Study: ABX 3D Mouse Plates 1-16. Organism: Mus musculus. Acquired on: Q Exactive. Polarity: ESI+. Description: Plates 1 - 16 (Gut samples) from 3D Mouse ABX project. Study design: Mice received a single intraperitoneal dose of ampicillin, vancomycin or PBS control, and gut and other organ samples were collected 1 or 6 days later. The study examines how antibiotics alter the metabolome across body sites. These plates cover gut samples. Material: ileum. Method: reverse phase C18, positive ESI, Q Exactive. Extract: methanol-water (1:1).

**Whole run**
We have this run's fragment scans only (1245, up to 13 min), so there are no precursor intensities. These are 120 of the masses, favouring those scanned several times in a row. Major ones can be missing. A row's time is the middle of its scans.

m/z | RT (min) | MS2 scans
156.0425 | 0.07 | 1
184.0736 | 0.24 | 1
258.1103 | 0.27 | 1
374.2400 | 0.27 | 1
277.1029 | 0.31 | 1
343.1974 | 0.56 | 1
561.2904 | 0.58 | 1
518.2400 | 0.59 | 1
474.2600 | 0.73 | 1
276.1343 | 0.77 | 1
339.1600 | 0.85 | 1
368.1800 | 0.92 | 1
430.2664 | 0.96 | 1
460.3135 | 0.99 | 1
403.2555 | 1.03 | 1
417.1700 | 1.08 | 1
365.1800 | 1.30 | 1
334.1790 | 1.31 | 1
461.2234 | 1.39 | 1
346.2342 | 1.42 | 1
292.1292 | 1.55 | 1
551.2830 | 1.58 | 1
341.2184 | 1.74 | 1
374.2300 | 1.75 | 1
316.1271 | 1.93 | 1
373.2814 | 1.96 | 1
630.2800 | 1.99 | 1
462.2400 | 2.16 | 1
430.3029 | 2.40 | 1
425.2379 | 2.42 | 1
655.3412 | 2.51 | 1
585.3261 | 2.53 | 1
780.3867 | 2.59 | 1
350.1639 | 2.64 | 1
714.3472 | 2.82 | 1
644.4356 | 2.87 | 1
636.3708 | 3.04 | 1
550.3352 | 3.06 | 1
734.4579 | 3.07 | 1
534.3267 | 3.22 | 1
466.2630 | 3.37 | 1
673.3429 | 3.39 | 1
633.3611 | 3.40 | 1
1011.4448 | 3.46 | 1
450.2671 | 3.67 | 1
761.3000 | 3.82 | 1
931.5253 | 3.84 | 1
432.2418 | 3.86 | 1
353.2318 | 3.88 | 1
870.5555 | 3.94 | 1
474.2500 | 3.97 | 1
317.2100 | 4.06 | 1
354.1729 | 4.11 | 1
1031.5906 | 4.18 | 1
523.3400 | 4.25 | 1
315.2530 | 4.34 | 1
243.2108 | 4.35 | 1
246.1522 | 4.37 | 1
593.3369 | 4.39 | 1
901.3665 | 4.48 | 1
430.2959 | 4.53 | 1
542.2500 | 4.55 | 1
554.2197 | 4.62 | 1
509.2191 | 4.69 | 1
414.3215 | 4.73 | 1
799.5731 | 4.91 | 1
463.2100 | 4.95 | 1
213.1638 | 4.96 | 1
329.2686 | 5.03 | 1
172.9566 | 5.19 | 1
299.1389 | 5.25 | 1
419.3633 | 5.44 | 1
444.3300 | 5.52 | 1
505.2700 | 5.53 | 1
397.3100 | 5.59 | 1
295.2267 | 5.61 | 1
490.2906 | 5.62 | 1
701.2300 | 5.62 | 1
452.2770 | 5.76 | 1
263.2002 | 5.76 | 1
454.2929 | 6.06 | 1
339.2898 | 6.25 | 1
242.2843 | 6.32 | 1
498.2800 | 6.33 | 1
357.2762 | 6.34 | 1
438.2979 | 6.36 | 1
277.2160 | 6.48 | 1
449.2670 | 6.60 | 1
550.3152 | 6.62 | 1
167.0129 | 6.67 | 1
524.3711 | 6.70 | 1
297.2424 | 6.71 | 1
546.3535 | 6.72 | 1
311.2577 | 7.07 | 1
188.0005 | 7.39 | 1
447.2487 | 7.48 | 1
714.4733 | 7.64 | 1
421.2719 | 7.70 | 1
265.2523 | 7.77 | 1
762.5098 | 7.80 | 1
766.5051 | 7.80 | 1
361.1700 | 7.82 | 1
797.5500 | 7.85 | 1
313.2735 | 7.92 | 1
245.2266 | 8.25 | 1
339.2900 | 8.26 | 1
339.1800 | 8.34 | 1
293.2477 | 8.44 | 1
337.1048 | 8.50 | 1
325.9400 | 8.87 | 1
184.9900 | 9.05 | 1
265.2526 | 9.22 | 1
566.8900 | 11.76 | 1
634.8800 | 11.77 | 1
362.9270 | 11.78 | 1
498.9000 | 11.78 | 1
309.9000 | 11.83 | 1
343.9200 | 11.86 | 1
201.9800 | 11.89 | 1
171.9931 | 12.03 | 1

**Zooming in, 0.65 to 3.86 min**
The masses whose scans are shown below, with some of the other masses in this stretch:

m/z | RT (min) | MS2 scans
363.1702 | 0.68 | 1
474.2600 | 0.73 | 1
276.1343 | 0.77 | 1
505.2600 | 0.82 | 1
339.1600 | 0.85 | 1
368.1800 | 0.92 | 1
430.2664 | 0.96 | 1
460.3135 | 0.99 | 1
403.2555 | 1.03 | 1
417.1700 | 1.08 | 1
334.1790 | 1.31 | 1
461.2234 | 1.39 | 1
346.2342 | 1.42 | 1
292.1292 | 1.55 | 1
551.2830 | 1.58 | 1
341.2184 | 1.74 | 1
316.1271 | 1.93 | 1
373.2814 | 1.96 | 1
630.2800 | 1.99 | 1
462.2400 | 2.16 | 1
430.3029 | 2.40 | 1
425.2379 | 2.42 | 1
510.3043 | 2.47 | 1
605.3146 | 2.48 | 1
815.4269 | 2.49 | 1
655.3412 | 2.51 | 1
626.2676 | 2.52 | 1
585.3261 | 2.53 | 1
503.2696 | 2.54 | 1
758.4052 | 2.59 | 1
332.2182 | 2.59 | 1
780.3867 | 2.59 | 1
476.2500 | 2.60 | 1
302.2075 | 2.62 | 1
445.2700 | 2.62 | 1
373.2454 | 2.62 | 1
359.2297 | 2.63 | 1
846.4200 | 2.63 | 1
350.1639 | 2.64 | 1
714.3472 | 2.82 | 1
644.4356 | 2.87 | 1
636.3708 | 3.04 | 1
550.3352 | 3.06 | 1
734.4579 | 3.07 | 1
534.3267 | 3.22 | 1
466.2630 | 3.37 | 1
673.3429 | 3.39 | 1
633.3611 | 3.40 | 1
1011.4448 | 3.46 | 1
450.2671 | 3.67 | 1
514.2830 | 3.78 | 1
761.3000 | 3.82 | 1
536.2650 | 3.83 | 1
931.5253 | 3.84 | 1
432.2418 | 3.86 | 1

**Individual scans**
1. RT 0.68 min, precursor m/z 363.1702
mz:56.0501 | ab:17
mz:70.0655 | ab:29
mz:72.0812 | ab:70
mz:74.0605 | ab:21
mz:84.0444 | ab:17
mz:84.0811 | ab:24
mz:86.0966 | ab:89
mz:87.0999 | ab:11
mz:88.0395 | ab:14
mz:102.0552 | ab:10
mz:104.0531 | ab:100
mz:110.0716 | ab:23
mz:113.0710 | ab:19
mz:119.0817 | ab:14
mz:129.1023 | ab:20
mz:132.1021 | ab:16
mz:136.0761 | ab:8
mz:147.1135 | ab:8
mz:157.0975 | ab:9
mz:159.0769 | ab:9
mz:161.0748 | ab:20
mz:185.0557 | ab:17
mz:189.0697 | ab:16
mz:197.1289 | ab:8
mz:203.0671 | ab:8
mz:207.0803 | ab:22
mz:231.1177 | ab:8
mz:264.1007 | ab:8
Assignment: Likely formula C14H26N4O5S ([M+H]+, ion C14H27N4O5S+).
Peak formulas, by exact mass: 56.0501 = C3H6N+ | 70.0655 = C4H8N+ | 72.0812 = C4H10N+ | 74.0605 = C3H8NO+ | 84.0444 = C4H6NO+ | 84.0811 = C5H10N+ | 86.0966 = C5H12N+ | 88.0395 = C3H6NO2+ | 102.0552 = C4H8NO2+ | 104.0531 = C4H10NS+ | 110.0716 = C5H8N3+ | 113.0710 = C5H9N2O+ | 119.0817 = C4H11N2O2+ | 129.1023 = C6H13N2O+ | 132.1021 = C6H14NO2+ | 136.0761 = C8H10NO+ | 147.1135 = C6H15N2O2+ | 157.0975 = C7H13N2O2+ | 159.0769 = C6H11N2O3+ | 161.0748 = C6H13N2OS+ | 185.0557 = C7H9N2O4+ loss of C7H18N2OS | 189.0697 = C7H13N2O2S+ loss of C7H14N2O3 | 197.1289 = C10H17N2O2+ loss of C4H10N2O3S | 203.0671 = C7H11N2O5+ loss of C7H16N2S | 207.0803 = C7H15N2O3S+ loss of C7H12N2O2 | 264.1007 = C9H18N3O4S+ loss of C5H9NO

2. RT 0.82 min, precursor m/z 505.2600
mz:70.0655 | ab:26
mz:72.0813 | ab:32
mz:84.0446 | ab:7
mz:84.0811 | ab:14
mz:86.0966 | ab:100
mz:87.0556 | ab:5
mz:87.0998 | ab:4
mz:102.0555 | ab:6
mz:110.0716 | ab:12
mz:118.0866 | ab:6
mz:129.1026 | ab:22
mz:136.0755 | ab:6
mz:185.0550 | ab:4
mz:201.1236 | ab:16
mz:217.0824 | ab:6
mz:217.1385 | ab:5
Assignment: Fragments with one fitting formula: 129.1026 C6H13N2O+, 118.0866 C5H12NO2+, 110.0716 C5H8N3+, 102.0555 C4H8NO2+, 86.0966 C5H12N+, 84.0811 C5H10N+, 84.0446 C4H6NO+, 72.0813 C4H10N+, 70.0655 C4H8N+. Possible markers: 86.0966 (leucine or isoleucine immonium), 70.0655 (proline immonium).

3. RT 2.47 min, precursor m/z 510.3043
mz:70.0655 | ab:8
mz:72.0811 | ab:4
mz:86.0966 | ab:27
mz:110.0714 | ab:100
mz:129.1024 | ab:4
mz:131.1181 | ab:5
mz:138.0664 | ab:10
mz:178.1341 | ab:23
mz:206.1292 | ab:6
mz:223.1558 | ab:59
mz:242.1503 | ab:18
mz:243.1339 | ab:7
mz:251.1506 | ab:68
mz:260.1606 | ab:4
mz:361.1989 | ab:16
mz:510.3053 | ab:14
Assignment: Likely formula C23H39N7O6 ([M+H]+, ion C23H40N7O6+).
Peak formulas, by exact mass: 70.0655 = C4H8N+ | 72.0811 = C4H10N+ | 86.0966 = C5H12N+ | 110.0714 = C5H8N3+ | 129.1024 = C6H13N2O+ | 131.1181 = C6H15N2O+ | 138.0664 = C6H8N3O+ | 178.1341 = C10H16N3+ | 206.1292 = C11H16N3O+ | 223.1558 = C11H19N4O+ | 242.1503 = C11H20N3O3+ | 243.1339 = C11H19N2O4+ | 251.1506 = C12H19N4O2+ | 260.1606 = C11H22N3O4+ | 361.1989 = C17H25N6O3+ loss of C6H15NO3 | 510.3053 = C23H40N7O6+ (precursor)

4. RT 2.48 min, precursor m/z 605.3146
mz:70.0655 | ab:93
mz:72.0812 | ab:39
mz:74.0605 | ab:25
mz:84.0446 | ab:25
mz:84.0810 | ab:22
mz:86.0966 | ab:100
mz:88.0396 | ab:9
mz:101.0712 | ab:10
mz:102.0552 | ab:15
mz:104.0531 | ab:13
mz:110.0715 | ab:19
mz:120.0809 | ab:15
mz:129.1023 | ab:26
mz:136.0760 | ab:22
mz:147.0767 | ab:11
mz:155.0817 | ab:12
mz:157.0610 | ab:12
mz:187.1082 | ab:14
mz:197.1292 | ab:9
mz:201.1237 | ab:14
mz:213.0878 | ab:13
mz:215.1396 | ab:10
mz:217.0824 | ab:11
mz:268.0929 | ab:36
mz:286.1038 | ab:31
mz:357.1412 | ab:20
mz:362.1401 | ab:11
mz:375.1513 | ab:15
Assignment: Ion formula probably C25H45N6O11+. Another ion of the same compound would help confirm this.
Peak formulas, by exact mass: 70.0655 = C4H8N+ | 72.0812 = C4H10N+ | 74.0605 = C3H8NO+ | 84.0446 = C4H6NO+ | 84.0810 = C5H10N+ | 86.0966 = C5H12N+ | 88.0396 = C3H6NO2+ | 101.0712 = C4H9N2O+ | 102.0552 = C4H8NO2+ | 110.0715 = C5H8N3+ | 120.0809 = C8H10N+ | 129.1023 = C6H13N2O+ | 136.0760 = C8H10NO+ | 147.0767 = C5H11N2O3+ | 155.0817 = C7H11N2O2+ | 157.0610 = C6H9N2O3+ | 187.1082 = C8H15N2O3+ | 197.1292 = C10H17N2O2+ | 201.1237 = C9H17N2O3+ | 215.1396 = C10H19N2O3+ | 217.0824 = C8H13N2O5+ | 268.0929 = C11H14N3O5+ | 286.1038 = C11H16N3O6+ | 375.1513 = C14H23N4O8+

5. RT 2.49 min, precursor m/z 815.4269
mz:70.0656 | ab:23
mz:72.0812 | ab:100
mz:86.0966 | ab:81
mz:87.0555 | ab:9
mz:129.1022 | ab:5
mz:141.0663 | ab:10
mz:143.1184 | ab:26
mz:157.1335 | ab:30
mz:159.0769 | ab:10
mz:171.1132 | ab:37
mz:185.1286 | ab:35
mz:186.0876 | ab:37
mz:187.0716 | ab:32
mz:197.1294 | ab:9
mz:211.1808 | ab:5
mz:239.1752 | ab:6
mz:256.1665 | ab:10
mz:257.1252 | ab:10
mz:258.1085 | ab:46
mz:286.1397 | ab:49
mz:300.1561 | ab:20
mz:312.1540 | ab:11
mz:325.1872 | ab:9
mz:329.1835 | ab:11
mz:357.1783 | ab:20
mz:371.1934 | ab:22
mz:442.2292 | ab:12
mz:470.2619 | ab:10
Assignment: Fragments with one fitting formula: 171.1132 C8H15N2O2+, 159.0769 C6H11N2O3+, 157.1335 C8H17N2O+, 143.1184 C7H15N2O+, 141.0663 C6H9N2O2+, 129.1022 C6H13N2O+, 87.0555 C3H7N2O+, 86.0966 C5H12N+, 72.0812 C4H10N+, 70.0656 C4H8N+. Possible markers: 86.0966 (leucine or isoleucine immonium), 70.0656 (proline immonium).

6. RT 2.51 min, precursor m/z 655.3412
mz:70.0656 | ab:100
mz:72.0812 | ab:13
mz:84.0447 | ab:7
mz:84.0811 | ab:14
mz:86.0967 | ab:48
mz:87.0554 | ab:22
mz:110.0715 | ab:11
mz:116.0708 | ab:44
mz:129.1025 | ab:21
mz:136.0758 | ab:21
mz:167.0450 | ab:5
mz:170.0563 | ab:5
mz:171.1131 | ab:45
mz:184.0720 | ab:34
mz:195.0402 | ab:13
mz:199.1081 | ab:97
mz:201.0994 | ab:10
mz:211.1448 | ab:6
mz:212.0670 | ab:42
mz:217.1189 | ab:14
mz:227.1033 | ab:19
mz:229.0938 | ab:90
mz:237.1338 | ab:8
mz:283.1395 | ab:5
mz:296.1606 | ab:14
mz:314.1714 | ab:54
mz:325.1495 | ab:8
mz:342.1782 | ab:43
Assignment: Fragments with one fitting formula: 171.1131 C8H15N2O2+, 170.0563 C6H8N3O3+, 136.0758 C8H10NO+, 129.1025 C6H13N2O+, 116.0708 C5H10NO2+, 110.0715 C5H8N3+, 87.0554 C3H7N2O+, 86.0967 C5H12N+, 84.0811 C5H10N+, 84.0447 C4H6NO+, 72.0812 C4H10N+, 70.0656 C4H8N+. Possible markers: 136.0758 (tyrosine immonium), 70.0656 (proline immonium).

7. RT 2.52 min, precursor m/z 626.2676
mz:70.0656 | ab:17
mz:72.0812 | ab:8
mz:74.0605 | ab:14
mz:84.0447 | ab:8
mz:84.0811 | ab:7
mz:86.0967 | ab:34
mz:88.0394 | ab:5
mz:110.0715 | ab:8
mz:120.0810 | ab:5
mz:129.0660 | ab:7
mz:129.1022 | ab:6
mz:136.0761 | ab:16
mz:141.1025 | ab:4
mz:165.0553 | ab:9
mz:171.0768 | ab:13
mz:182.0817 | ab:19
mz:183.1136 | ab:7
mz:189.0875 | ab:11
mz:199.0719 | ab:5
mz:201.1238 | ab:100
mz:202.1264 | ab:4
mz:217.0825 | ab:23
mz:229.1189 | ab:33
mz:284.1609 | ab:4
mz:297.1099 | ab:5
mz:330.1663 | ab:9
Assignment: [M+H]+ of C27H39N5O12; a weak lead is CC(C)CC(NC(=O)C(N)CC(=O)O)C(=O)NC(C(=O)NC(CC(=O)O)C(=O)NC(Cc1ccc(O)cc1)C(=O)O)C(C)O or something close to it. Class: Polypeptides.
Peak formulas, by exact mass: 70.0656 = C4H8N+ | 72.0812 = C4H10N+ | 74.0605 = C3H8NO+ | 84.0447 = C4H6NO+ | 84.0811 = C5H10N+ | 86.0967 = C5H12N+ | 88.0394 = C3H6NO2+ | 110.0715 = C5H8N3+ | 120.0810 = C8H10N+ | 129.0660 = C5H9N2O2+ | 129.1022 = C6H13N2O+ | 136.0761 = C8H10NO+ | 141.1025 = C7H13N2O+ | 165.0553 = C9H9O3+ | 171.0768 = C7H11N2O3+ | 182.0817 = C9H12NO3+ | 183.1136 = C9H15N2O2+ | 189.0875 = C7H13N2O4+ | 199.0719 = C8H11N2O4+ | 201.1238 = C9H17N2O3+ | 217.0825 = C8H13N2O5+ | 229.1189 = C10H17N2O4+ | 284.1609 = C13H22N3O4+ | 330.1663 = C14H24N3O6+

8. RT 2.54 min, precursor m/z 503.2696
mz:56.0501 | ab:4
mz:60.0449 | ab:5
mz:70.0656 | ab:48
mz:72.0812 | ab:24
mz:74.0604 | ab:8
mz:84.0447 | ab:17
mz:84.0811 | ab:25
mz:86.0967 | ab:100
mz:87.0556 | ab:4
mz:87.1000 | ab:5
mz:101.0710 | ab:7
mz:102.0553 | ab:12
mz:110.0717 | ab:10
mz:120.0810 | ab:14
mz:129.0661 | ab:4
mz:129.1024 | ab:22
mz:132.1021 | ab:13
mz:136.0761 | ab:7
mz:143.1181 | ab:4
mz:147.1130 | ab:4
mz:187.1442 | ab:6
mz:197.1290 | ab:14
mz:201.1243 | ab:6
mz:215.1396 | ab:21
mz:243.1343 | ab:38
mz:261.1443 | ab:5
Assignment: Ion formula probably C22H39N4O9+.
Peak formulas, by exact mass: 56.0501 = C3H6N+ | 60.0449 = C2H6NO+ | 70.0656 = C4H8N+ | 72.0812 = C4H10N+ | 74.0604 = C3H8NO+ | 84.0447 = C4H6NO+ | 84.0811 = C5H10N+ | 86.0967 = C5H12N+ | 87.0556 = C3H7N2O+ | 101.0710 = C4H9N2O+ | 102.0553 = C4H8NO2+ | 110.0717 = C5H8N3+ | 120.0810 = C8H10N+ | 129.0661 = C5H9N2O2+ | 129.1024 = C6H13N2O+ | 132.1021 = C6H14NO2+ | 136.0761 = C8H10NO+ | 143.1181 = C7H15N2O+ | 147.1130 = C6H15N2O2+ | 187.1442 = C9H19N2O2+ | 197.1290 = C10H17N2O2+ | 201.1243 = C9H17N2O3+ | 215.1396 = C10H19N2O3+ | 243.1343 = C11H19N2O4+ | 261.1443 = C11H21N2O5+

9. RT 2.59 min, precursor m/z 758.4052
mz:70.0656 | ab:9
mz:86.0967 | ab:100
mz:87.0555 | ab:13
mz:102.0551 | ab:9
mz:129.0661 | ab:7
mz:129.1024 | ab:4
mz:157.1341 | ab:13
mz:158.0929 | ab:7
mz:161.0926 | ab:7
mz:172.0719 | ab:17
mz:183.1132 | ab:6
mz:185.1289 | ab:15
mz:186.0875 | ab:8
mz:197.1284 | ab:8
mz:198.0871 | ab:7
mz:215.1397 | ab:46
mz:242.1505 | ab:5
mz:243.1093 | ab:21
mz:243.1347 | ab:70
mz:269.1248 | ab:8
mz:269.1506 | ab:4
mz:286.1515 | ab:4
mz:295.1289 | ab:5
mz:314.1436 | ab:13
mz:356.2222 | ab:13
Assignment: Likely formula C32H55N9O12 ([M+H]+, ion C32H56N9O12+).
Peak formulas, by exact mass: 70.0656 = C4H8N+ | 86.0967 = C5H12N+ | 87.0555 = C3H7N2O+ | 102.0551 = C4H8NO2+ | 129.0661 = C5H9N2O2+ | 129.1024 = C6H13N2O+ | 157.1341 = C8H17N2O+ | 158.0929 = C6H12N3O2+ | 161.0926 = C6H13N2O3+ | 172.0719 = C6H10N3O3+ | 183.1132 = C9H15N2O2+ | 185.1289 = C9H17N2O2+ | 186.0875 = C7H12N3O3+ | 197.1284 = C10H17N2O2+ | 198.0871 = C8H12N3O3+ | 215.1397 = C10H19N2O3+ | 242.1505 = C11H20N3O3+ | 243.1093 = C9H15N4O4+ | 243.1347 = C11H19N2O4+ | 269.1248 = C11H17N4O4+ | 286.1515 = C11H20N5O4+ | 295.1289 = C14H19N2O5+ | 356.2222 = C22H30NO3+

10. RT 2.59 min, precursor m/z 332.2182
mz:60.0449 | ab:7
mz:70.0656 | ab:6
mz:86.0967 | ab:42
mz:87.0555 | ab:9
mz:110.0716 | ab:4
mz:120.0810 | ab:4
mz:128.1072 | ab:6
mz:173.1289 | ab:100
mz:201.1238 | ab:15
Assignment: Likely formula C15H29N3O5 ([M+H]+, ion C15H30N3O5+). Class: Carboxylic acids and derivatives.
Peak formulas, by exact mass: 60.0449 = C2H6NO+ | 70.0656 = C4H8N+ | 86.0967 = C5H12N+ | 87.0555 = C3H7N2O+ | 110.0716 = C5H8N3+ | 120.0810 = C8H10N+ | 128.1072 = C7H14NO+ | 173.1289 = C8H17N2O2+ loss of C7H13NO3 | 201.1238 = C9H17N2O3+ loss of C6H13NO2
Structure candidates for C15H29N3O5 [M+H]+, most likely first: Ser-Ile-Ile, CCC(C)C(NC(=O)C(NC(=O)C(N)CO)C(C)CC)C(=O)O (16%) | Ser-Ile-Leu, CCC(C)C(NC(=O)C(N)CO)C(=O)NC(CC(C)C)C(=O)O (10%) | Ser-Leu-Leu, CC(C)CC(NC(=O)C(CC(C)C)NC(=O)C(N)CO)C(=O)O (4%) | Ser-Leu-Ile, CCC(C)C(NC(=O)C(CC(C)C)NC(=O)C(N)CO)C(=O)O (4%) | none of these (66%)

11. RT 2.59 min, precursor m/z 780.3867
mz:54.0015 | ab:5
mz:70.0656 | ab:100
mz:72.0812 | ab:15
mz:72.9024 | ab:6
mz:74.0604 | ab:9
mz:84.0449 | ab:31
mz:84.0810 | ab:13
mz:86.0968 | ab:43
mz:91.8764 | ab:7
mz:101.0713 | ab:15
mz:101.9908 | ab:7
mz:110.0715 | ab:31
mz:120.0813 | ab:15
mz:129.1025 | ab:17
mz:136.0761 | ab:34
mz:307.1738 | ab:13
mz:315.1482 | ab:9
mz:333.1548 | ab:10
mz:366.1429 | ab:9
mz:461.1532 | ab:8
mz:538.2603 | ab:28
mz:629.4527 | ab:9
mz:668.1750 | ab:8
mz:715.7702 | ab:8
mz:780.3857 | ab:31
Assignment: Appears at about the same time as scan 9, and together they fit one molecule, C32H55N9O12, as [M+H]+ there and [M+Na]+ here. That would make the ion C32H55N9NaO12+.
Peak formulas, by exact mass: 70.0656 = C4H8N+ | 72.0812 = C4H10N+ | 74.0604 = C3H8NO+ | 84.0449 = C4H6NO+ | 84.0810 = C5H10N+ | 86.0968 = C5H12N+ | 101.0713 = C4H9N2O+ | 110.0715 = C5H8N3+ | 120.0813 = C8H10N+ | 129.1025 = C6H13N2O+ | 136.0761 = C8H10NO+ | 780.3857 = C32H55N9NaO12+ (precursor)

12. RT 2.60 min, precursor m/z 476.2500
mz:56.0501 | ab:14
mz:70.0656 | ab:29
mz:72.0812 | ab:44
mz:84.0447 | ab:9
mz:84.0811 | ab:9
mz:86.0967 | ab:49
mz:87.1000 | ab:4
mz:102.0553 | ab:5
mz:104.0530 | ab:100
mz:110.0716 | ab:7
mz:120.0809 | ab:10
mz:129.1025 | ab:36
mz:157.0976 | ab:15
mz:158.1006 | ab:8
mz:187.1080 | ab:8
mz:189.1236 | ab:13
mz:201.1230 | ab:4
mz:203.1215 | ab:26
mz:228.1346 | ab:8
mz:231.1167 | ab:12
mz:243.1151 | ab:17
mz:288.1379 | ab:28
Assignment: Fragments with one fitting formula: 157.0976 C7H13N2O2+, 129.1025 C6H13N2O+, 120.0809 C8H10N+, 110.0716 C5H8N3+, 102.0553 C4H8NO2+, 86.0967 C5H12N+, 84.0811 C5H10N+, 84.0447 C4H6NO+, 72.0812 C4H10N+, 70.0656 C4H8N+, 56.0501 C3H6N+. Possible markers: 86.0967 (leucine or isoleucine immonium), 70.0656 (proline immonium).

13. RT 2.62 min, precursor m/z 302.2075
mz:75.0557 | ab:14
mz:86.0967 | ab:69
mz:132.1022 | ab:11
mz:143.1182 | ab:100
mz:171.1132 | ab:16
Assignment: Likely formula C14H27N3O4 ([M+H]+, ion C14H28N3O4+).
Peak formulas, by exact mass: 75.0557 = C2H7N2O+ | 86.0967 = C5H12N+ | 132.1022 = C6H14NO2+ loss of C8H14N2O2 | 143.1182 = C7H15N2O+ loss of C7H13NO3 | 171.1132 = C8H15N2O2+ loss of C6H13NO2
Structure candidates for C14H27N3O4 [M+H]+, most likely first: Gly-Ile-Ile, CCC(C)C(NC(=O)C(NC(=O)CN)C(C)CC)C(=O)O (17%) | Gly-Leu-Ile, CCC(C)C(NC(=O)C(CC(C)C)NC(=O)CN)C(=O)O (5%) | Gly-Ile-Leu, CCC(C)C(NC(=O)CN)C(=O)NC(CC(C)C)C(=O)O (4%) | none of these (74%)

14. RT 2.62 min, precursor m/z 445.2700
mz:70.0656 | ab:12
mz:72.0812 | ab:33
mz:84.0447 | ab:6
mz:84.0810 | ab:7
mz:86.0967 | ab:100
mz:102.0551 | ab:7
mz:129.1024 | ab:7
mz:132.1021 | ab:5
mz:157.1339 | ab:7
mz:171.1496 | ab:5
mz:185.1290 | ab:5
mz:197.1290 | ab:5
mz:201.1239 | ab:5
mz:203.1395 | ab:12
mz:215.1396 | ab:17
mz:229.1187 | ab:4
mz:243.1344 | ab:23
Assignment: Formula candidates: C25H37N2O5+ 0.78. If C25H37N2O5+: fragment formulas: 243.1344 C11H19N2O4+, 229.1187 C10H17N2O4+, 215.1396 C10H19N2O3+, 203.1395 C9H19N2O3+, 201.1239 C9H17N2O3+, 197.1290 C10H17N2O2+, 185.1290 C9H17N2O2+, 171.1496 C9H19N2O+, 157.1339 C8H17N2O+, 132.1021 C6H14NO2+, 129.1024 C6H13N2O+, 102.0551 C4H8NO2+, 86.0967 C5H12N+, 84.0810 C5H10N+, 84.0447 C4H6NO+, 72.0812 C4H10N+, 70.0656 C4H8N+.

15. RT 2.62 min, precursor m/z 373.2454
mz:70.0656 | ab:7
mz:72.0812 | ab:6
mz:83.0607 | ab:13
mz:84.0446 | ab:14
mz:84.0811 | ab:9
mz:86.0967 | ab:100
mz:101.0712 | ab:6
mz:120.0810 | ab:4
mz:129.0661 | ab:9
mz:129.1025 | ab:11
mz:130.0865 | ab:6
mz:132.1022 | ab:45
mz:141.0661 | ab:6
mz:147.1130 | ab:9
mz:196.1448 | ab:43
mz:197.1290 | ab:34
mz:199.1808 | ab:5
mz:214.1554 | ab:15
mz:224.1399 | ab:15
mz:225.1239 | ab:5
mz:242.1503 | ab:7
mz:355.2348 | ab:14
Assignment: Likely formula C17H32N4O5 ([M+H]+, ion C17H33N4O5+).
Peak formulas, by exact mass: 70.0656 = C4H8N+ | 72.0812 = C4H10N+ | 83.0607 = C4H7N2+ | 84.0446 = C4H6NO+ | 84.0811 = C5H10N+ | 86.0967 = C5H12N+ | 101.0712 = C4H9N2O+ | 120.0810 = C8H10N+ | 129.0661 = C5H9N2O2+ | 129.1025 = C6H13N2O+ | 130.0865 = C6H12NO2+ | 132.1022 = C6H14NO2+ | 141.0661 = C6H9N2O2+ | 147.1130 = C6H15N2O2+ | 196.1448 = C10H18N3O+ loss of C7H15NO4 | 197.1290 = C10H17N2O2+ loss of C7H16N2O3 | 199.1808 = C11H23N2O+ loss of C6H10N2O4 | 214.1554 = C10H20N3O2+ loss of C7H13NO3 | 224.1399 = C11H18N3O2+ loss of C6H15NO3 | 225.1239 = C11H17N2O3+ loss of C6H16N2O2 | 242.1503 = C11H20N3O3+ loss of C6H13NO2 | 355.2348 = C17H31N4O4+ loss of H2O
Structure candidates for C17H32N4O5 [M+H]+, most likely first: Gln-Ile-Leu, CCC(C)C(NC(=O)C(N)CCC(N)=O)C(=O)NC(CC(C)C)C(=O)O (8%) | Gln-Leu-Ile, CCC(C)C(NC(=O)C(CC(C)C)NC(=O)C(N)CCC(N)=O)C(=O)O (5%) | Gln-Leu-Leu, CC(C)CC(NC(=O)C(CC(C)C)NC(=O)C(N)CCC(N)=O)C(=O)O (5%) | none of these (82%)

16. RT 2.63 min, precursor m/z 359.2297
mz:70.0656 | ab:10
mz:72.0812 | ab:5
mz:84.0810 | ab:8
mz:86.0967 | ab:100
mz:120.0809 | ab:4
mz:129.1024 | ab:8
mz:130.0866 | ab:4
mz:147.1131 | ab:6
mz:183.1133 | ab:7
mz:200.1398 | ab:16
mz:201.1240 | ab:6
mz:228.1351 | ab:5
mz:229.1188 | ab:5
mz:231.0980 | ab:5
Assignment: [M+H]+ of C16H30N4O5; a weak lead is Leu-Asn-Ile, CCC(C)C(NC(=O)C(CC(N)=O)NC(=O)C(N)CC(C)C)C(=O)O or something close to it.
Peak formulas, by exact mass: 70.0656 = C4H8N+ | 72.0812 = C4H10N+ | 84.0810 = C5H10N+ | 86.0967 = C5H12N+ | 120.0809 = C8H10N+ | 129.1024 = C6H13N2O+ | 130.0866 = C6H12NO2+ | 147.1131 = C6H15N2O2+ | 183.1133 = C9H15N2O2+ loss of C7H16N2O3 | 200.1398 = C9H18N3O2+ loss of C7H13NO3 | 201.1240 = C9H17N2O3+ loss of C7H14N2O2 | 228.1351 = C10H18N3O3+ loss of C6H13NO2 | 229.1188 = C10H17N2O4+ loss of C6H14N2O | 231.0980 = C9H15N2O5+ loss of C7H16N2
Structure candidates for C16H30N4O5 [M+H]+, most likely first: Leu-Asn-Ile, CCC(C)C(NC(=O)C(CC(N)=O)NC(=O)C(N)CC(C)C)C(=O)O (17%) | Ile-Asn-Ile, CCC(C)C(N)C(=O)NC(CC(N)=O)C(=O)NC(C(=O)O)C(C)CC (12%) | Ile-Asn-Leu, CCC(C)C(N)C(=O)NC(CC(N)=O)C(=O)NC(CC(C)C)C(=O)O (7%) | Leu-Asn-Leu, CC(C)CC(N)C(=O)NC(CC(N)=O)C(=O)NC(CC(C)C)C(=O)O (6%) | none of these (58%)

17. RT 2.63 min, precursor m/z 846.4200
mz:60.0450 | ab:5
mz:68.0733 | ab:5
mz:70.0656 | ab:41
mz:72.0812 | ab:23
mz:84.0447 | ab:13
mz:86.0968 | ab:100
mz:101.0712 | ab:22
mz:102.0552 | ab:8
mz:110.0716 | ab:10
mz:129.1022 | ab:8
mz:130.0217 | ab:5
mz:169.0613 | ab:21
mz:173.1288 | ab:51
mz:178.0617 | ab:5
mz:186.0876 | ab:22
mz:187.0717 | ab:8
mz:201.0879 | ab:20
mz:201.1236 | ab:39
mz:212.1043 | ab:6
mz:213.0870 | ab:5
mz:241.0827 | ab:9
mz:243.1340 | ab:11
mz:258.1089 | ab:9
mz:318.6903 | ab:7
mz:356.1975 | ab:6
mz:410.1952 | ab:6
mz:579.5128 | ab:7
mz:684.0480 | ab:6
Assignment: Likely formula C35H59N9O15 ([M+H]+, ion C35H60N9O15+). Class: Carboxylic acids and derivatives.
Peak formulas, by exact mass: 60.0450 = C2H6NO+ | 70.0656 = C4H8N+ | 72.0812 = C4H10N+ | 84.0447 = C4H6NO+ | 86.0968 = C5H12N+ | 101.0712 = C4H9N2O+ | 102.0552 = C4H8NO2+ | 110.0716 = C5H8N3+ | 129.1022 = C6H13N2O+ | 169.0613 = C7H9N2O3+ | 173.1288 = C8H17N2O2+ | 178.0617 = C8H8N3O2+ | 186.0876 = C7H12N3O3+ | 187.0717 = C7H11N2O4+ | 201.1236 = C9H17N2O3+ | 213.0870 = C9H13N2O4+ | 243.1340 = C11H19N2O4+ | 258.1089 = C10H16N3O5+ | 356.1975 = C20H26N3O3+

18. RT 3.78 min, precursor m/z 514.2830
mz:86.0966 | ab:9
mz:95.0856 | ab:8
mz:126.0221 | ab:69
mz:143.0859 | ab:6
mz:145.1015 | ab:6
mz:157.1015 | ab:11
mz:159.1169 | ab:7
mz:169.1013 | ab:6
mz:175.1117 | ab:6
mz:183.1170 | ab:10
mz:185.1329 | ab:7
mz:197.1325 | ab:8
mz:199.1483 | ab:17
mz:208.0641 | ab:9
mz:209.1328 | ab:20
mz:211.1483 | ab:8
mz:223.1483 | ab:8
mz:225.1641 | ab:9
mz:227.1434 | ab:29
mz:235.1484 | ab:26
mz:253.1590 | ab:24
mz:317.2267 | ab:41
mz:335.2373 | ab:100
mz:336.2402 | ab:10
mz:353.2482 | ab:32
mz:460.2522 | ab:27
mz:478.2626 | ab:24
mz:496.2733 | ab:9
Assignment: [M+H]+ of C26H43NO7S; best candidate, uncertain: 7-oxo-taurodeoxycholate, CC(CCC(=O)NCCS(=O)(=O)O)C1CCC2C3C(=O)CC4CC(O)CCC4(C)C3CC(O)C12C. Class: Steroids and steroid derivatives.
Peak formulas, by exact mass: 86.0966 = C5H12N+ | 95.0856 = C7H11+ | 126.0221 = C2H8NO3S+ | 143.0859 = C11H11+ | 145.1015 = C11H13+ | 157.1015 = C12H13+ | 159.1169 = C12H15+ | 169.1013 = C13H13+ | 175.1117 = C12H15O+ | 183.1170 = C14H15+ | 185.1329 = C14H17+ | 197.1325 = C15H17+ | 199.1483 = C15H19+ | 208.0641 = C7H14NO4S+ | 209.1328 = C16H17+ | 211.1483 = C16H19+ | 223.1483 = C17H19+ | 225.1641 = C17H21+ | 227.1434 = C16H19O+ | 235.1484 = C18H19+ | 253.1590 = C18H21O+ | 317.2267 = C24H29+ | 335.2373 = C24H31O+ | 353.2482 = C24H33O2+ | 460.2522 = C26H38NO4S+ loss of 3 H2O | 478.2626 = C26H40NO5S+ loss of 2 H2O | 496.2733 = C26H42NO6S+ loss of H2O
Structure candidates for C26H43NO7S [M+H]+, most likely first: 7-oxo-taurodeoxycholate, CC(CCC(=O)NCCS(=O)(=O)O)C1CCC2C3C(=O)CC4CC(O)CCC4(C)C3CC(O)C12C (55%) | none of these (45%)

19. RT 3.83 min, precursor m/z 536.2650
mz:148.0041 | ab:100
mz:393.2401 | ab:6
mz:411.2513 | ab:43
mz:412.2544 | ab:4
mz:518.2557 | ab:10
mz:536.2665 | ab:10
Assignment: Appears at about the same time as scan 18, and together they fit one molecule, C26H43NO7S, as [M+H]+ there and [M+Na]+ here. Without that clue: [M+Na]+ of C26H43NO7S; a weak lead is CC(CCC(=O)NCCS(=O)(=O)O)C1CCC2C3C(O)CC4CC(O)CCC4(C)C3CC(=O)C12C or something close to it. Class: Steroids and steroid derivatives.
Peak formulas, by exact mass: 411.2513 = C24H36NaO4+ loss of C2H7NO3S | 518.2557 = C26H41NNaO6S+ loss of H2O | 536.2665 = C26H43NNaO7S+ (precursor)

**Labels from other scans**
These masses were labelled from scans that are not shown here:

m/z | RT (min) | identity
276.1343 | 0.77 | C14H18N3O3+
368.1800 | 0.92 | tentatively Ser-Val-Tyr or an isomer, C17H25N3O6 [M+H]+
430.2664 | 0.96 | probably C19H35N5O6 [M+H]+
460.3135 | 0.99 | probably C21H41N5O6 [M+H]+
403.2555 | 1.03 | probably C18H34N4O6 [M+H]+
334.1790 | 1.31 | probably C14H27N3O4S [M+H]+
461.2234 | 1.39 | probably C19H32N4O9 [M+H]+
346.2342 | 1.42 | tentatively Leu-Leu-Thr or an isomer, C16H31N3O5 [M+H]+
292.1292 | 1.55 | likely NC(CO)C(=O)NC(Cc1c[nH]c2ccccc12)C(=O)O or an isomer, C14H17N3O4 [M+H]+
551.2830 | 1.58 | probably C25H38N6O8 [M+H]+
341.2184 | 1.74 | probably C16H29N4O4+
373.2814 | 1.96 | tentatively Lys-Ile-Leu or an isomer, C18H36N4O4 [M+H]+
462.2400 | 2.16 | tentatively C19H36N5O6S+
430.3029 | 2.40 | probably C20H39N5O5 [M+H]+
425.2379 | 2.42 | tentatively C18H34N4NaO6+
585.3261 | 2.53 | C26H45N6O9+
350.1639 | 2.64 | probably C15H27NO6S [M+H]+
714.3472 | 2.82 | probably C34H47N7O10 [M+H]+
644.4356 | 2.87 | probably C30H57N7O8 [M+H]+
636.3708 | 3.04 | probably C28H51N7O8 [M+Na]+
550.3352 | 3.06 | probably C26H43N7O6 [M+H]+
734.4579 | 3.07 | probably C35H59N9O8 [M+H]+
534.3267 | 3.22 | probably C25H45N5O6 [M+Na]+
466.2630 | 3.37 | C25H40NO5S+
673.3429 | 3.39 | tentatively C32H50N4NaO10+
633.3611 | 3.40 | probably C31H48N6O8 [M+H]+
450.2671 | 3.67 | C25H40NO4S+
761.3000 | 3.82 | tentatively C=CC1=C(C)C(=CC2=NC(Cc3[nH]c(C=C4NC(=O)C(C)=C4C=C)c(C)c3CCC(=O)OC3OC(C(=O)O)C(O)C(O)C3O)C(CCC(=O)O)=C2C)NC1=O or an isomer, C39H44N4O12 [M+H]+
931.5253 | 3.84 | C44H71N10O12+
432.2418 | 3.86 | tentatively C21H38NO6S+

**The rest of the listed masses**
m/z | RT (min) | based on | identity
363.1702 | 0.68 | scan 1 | probably C14H26N4O5S [M+H]+
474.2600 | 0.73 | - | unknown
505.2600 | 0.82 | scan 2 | unknown
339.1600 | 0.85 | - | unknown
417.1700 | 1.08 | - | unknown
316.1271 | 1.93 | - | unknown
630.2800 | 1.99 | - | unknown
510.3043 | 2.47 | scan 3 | probably C23H39N7O6 [M+H]+
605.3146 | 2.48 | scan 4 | tentatively C25H45N6O11+
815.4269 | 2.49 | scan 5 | unknown
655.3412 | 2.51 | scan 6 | unknown
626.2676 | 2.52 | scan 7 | tentatively CC(C)CC(NC(=O)C(N)CC(=O)O)C(=O)NC(C(=O)NC(CC(=O)O)C(=O)NC(Cc1ccc(O)cc1)C(=O)O)C(C)O or an isomer, C27H39N5O12 [M+H]+
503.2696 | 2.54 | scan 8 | tentatively C22H39N4O9+
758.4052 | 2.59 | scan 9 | probably C32H55N9O12 [M+H]+
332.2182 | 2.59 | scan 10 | probably C15H29N3O5 [M+H]+
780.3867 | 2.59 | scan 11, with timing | probably [M+Na]+ of the molecule that gives 758.4052 (C32H55N9O12)
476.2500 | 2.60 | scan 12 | unknown
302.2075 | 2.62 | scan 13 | probably C14H27N3O4 [M+H]+
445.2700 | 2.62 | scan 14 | unknown
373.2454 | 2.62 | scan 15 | probably C17H32N4O5 [M+H]+
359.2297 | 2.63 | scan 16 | tentatively Leu-Asn-Ile or an isomer, C16H30N4O5 [M+H]+
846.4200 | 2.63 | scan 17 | probably C35H59N9O15 [M+H]+
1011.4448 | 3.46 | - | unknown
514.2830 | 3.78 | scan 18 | tentatively 7-oxo-taurodeoxycholate, C26H43NO7S [M+H]+
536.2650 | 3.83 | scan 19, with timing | tentatively CC(CCC(=O)NCCS(=O)(=O)O)C1CCC2C3C(O)CC4CC(O)CCC4(C)C3CC(=O)C12C or an isomer, C26H43NO7S [M+Na]+, though it may just be [M+Na]+ of the molecule that gives 514.2830 (tentatively 7-oxo-taurodeoxycholate)

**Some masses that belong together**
- At 2.59 min, 2 masses probably come from one molecule, C32H55N9O12: 758.4052 [M+H]+ and 780.3867 [M+Na]+.